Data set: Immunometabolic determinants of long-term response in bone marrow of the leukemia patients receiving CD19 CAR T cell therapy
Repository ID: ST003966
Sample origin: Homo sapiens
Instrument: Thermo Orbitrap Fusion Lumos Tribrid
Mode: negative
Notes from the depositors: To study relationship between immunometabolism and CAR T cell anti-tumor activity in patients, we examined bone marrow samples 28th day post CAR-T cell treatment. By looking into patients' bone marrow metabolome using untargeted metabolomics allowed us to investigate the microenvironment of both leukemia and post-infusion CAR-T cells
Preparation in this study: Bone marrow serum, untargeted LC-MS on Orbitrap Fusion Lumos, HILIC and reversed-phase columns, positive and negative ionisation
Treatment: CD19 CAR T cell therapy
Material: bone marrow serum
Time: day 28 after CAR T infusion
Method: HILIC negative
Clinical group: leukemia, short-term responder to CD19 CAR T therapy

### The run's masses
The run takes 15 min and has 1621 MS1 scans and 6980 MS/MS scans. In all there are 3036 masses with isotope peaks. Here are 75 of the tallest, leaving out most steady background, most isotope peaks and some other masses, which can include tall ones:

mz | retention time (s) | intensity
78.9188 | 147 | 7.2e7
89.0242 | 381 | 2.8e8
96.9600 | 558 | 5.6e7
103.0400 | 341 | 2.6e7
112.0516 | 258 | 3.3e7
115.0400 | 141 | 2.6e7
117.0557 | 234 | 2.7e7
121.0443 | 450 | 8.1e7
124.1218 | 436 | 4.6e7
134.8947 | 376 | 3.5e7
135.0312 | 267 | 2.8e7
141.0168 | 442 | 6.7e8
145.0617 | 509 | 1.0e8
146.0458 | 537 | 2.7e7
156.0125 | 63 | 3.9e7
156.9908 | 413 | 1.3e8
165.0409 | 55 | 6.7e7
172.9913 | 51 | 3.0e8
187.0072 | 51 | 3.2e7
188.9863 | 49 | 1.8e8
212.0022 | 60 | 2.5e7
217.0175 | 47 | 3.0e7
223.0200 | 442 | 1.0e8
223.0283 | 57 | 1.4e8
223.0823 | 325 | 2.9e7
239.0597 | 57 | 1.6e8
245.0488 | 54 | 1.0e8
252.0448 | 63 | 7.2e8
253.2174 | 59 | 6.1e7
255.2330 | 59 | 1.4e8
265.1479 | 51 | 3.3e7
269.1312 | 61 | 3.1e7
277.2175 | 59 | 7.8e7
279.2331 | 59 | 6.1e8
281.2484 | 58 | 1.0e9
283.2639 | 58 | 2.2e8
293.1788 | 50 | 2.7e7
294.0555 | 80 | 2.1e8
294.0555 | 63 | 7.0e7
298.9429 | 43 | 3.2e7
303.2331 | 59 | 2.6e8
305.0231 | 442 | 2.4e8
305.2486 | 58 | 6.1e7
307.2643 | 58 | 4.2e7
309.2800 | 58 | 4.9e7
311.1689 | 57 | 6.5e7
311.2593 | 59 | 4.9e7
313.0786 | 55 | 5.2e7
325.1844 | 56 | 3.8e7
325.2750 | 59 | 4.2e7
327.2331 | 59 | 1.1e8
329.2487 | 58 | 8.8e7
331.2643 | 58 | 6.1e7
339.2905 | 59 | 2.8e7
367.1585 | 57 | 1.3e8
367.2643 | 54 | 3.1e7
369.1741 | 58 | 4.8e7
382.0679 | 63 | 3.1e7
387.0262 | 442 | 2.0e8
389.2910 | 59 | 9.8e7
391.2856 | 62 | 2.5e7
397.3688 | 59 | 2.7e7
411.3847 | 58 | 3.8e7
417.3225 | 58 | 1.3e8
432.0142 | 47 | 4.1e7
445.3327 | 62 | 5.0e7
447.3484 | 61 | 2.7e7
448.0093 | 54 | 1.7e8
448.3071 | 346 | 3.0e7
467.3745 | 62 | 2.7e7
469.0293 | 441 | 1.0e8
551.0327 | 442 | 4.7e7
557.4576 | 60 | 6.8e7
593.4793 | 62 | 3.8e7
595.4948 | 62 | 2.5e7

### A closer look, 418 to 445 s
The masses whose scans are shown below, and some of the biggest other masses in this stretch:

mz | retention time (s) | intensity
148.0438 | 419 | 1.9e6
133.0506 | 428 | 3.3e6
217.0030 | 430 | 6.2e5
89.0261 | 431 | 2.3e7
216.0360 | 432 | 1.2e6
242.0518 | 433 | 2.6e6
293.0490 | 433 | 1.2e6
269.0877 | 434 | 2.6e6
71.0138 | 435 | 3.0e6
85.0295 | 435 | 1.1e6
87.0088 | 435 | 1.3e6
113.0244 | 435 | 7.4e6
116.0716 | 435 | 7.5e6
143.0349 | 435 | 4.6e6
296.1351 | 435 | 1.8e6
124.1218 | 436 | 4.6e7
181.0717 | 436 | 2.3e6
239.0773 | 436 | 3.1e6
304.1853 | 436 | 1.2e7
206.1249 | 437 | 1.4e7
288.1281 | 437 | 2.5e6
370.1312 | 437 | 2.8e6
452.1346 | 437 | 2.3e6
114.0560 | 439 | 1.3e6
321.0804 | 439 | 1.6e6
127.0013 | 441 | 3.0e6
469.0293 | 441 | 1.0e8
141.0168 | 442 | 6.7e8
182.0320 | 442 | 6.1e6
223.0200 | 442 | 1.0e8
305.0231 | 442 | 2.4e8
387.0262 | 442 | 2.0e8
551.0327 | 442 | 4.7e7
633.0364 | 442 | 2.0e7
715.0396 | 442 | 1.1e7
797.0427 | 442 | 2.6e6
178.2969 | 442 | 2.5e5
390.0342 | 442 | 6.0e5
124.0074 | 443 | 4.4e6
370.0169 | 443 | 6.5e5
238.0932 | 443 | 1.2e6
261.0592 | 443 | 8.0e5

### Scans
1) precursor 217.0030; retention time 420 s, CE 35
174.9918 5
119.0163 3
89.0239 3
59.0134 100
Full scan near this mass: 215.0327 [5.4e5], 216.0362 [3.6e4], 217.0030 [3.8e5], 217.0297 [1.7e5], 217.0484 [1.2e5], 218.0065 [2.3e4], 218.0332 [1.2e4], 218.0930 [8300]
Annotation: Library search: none. Formula candidates: C4H11O6P2-, score 0.32. By mass alone: 59.0134 C2H3O2-.

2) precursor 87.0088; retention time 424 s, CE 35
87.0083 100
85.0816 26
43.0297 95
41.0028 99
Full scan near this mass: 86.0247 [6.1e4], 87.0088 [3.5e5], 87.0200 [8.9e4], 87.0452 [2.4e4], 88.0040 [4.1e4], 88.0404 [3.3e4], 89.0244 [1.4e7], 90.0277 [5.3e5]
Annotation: Ion formula C3H3O3-; adduct and structure open.

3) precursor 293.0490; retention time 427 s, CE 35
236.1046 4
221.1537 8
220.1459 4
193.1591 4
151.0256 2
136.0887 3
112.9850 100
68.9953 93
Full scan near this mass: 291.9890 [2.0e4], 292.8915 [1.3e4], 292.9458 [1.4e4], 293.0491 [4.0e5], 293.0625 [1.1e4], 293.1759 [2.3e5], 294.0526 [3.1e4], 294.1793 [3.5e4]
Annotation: Tentatively O=C(OCC(O)C(O)C(O)CO)C(F)(F)F (C7H11F3O6, [M+HCOO]-).
Structure candidates for C7H11F3O6 [M+HCOO]-, most likely first:
  O=C(OCC(O)C(O)C(O)CO)C(F)(F)F, p=0.63
  none of these, p=0.37
Fragment ions:
  68.9953: CF3-
  112.9850: C2F3O2-

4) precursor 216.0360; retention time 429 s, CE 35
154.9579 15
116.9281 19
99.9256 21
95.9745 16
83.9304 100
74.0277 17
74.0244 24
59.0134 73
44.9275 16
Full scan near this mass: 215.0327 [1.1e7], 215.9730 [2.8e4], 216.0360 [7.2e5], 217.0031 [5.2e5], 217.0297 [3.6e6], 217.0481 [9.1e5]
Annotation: Reads as inorganic or metal-containing ion.

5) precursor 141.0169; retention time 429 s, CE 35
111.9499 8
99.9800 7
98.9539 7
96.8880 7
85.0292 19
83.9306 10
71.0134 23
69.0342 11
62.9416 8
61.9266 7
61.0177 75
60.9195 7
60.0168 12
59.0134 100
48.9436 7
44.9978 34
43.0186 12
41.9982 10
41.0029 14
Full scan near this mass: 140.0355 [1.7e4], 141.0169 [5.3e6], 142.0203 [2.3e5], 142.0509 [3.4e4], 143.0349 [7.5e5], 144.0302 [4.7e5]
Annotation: Reads as salt cluster ion (C4H6O4Na-).

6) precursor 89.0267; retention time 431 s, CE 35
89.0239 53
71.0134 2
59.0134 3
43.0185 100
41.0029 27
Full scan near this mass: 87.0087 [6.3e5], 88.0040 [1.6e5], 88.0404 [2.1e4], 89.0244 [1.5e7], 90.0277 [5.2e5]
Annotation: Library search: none. Formula: undetermined.

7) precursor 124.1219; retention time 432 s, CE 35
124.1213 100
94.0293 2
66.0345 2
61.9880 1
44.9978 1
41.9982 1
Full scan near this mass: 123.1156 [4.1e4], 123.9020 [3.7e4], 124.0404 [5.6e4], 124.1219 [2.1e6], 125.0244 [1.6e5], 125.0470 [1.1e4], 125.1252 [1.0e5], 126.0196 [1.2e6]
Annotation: Reads as inorganic or metal-containing ion. A better scan would help confirm this.

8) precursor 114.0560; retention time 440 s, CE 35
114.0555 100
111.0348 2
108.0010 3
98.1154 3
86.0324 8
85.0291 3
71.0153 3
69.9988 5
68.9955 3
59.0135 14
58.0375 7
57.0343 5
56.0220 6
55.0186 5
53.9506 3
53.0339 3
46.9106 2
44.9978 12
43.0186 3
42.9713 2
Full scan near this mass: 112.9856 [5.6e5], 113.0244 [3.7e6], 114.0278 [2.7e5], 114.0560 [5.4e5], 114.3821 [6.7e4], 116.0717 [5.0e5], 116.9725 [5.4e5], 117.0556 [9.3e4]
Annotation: Likely formula C5H9NO2 ([M-H]-, ion C5H8NO2-).

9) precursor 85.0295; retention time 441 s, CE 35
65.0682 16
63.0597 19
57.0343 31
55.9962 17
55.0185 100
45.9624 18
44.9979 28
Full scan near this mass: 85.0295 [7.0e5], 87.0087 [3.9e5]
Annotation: Likely formula C4H6O2 ([M-H]-, ion C4H5O2-).
Structure candidates for C4H6O2 [M-H]-, most likely first:
  Methacrylic acid, C=C(C)C(=O)O, p=0.11
  Crotonic acid, CC=CC(=O)O, p=0.11
  2-hydroxybut-2-enal, CC=C(O)C=O, p=0.05
  none of these, p=0.73
Fragment ions:
  44.9979: CHO2- (C3H4 lost)
  55.0185: C3H3O- (CH2O lost)
  57.0343: C3H5O- (CO lost)

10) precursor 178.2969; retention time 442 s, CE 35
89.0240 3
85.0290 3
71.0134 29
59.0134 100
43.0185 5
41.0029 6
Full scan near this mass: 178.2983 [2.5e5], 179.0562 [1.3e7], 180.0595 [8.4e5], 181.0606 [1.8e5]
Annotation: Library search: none. Formula: undetermined.

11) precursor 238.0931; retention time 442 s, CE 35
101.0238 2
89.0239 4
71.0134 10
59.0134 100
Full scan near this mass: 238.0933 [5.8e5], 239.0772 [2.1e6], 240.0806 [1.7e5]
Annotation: Ion formula C8H16NO7-; adduct and structure open.
Fragment ions:
  59.0134: C2H3O2-
  71.0134: C3H3O2-

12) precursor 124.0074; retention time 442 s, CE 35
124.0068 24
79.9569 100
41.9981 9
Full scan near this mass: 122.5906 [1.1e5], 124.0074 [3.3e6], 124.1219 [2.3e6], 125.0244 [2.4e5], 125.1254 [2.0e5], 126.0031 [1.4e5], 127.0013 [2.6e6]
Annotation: Best structure, with high confidence: Taurine, NCCS(=O)(=O)O (C2H7NO3S, [M-H]-).
Structure candidates for C2H7NO3S [M-H]-, most likely first:
  Taurine, NCCS(=O)(=O)O, p=0.94
  none of these, p=0.06
Fragment ions:
  41.9981: CNO-
  124.0068: C2H6NO3S- (precursor)

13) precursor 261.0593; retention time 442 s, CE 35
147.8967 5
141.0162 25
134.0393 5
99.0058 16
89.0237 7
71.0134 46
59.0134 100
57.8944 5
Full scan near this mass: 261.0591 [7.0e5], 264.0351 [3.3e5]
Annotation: Ion formula C8H14NaO8-; adduct and structure open. Another ion of the same compound would help confirm this.
Fragment ions:
  59.0134: C2H3O2-
  71.0134: C3H3O2-
  89.0237: C3H5O3-
  99.0058: C2H4NaO3-
  141.0162: C4H6NaO4-

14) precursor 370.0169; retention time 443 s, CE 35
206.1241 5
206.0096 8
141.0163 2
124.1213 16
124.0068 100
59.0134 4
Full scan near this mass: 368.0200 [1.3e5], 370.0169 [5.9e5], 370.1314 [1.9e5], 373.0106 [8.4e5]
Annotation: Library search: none. Formula candidates: C13H12N3O6S2-, score 0.21.

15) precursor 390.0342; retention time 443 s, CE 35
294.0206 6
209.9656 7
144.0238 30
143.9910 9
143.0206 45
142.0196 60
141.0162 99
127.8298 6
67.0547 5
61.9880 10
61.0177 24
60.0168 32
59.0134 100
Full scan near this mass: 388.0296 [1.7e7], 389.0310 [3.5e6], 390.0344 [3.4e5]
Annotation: Tentative composition C15H9F5N3O2S-. Another ion of the same compound would help confirm this.
Fragment ions:
  59.0134: C2H3O2-
  67.0547: C5H7-
  141.0162: C4H4F3O2-
  142.0196: C5H6N2OS-•
  294.0206: C11H8F4NO2S- (C4HFN2 lost)

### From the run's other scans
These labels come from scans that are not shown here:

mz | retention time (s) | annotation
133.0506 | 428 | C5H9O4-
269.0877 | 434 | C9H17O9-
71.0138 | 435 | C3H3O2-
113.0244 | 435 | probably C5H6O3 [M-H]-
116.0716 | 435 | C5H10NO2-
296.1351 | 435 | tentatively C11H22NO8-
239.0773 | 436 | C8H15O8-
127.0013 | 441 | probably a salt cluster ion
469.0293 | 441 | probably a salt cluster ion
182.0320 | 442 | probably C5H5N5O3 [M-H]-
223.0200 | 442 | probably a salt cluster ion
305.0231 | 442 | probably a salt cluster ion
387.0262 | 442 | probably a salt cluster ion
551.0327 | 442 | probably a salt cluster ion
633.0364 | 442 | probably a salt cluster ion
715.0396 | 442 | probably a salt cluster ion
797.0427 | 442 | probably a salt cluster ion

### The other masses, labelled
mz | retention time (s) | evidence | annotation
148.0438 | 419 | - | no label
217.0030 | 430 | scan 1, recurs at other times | no label (perhaps background, or a peak's tail)
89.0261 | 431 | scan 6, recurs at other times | no label (perhaps background, or a peak's tail)
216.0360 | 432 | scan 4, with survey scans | probably an isotope peak of 215.0327
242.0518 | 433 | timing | probably [M+NO3]- of the molecule that gives 239.0773 (C6H12O6)
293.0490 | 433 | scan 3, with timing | tentatively O=C(OCC(O)C(O)C(O)CO)C(F)(F)F, C7H11F3O6 [M+HCOO]-, though it may just be [M+CF3COO]- of the molecule that gives 239.0773 (C6H12O6)
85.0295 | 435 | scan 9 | probably C4H6O2 [M-H]-
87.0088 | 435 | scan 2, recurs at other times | probably C3H3O3- (perhaps background, or a peak's tail)
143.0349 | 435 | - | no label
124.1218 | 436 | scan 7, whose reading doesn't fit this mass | no label
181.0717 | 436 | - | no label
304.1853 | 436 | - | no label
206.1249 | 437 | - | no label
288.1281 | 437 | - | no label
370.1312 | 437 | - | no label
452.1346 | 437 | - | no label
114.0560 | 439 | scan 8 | probably C5H9NO2 [M-H]-
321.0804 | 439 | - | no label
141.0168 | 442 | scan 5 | probably a salt cluster ion
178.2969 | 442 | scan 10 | no label
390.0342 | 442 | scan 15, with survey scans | probably an isotope peak of 387.0262, and not the ion that its scan alone suggests
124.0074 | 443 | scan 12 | Taurine, C2H7NO3S [M-H]-
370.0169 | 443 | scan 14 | no label
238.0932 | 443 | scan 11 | C8H16NO7-
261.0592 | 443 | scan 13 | probably C8H14NaO8-

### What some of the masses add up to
- At 436 s, 2 masses probably come from one molecule, C6H12O6: 239.0773 [M+CH3COO]- and 242.0518 [M+NO3]-.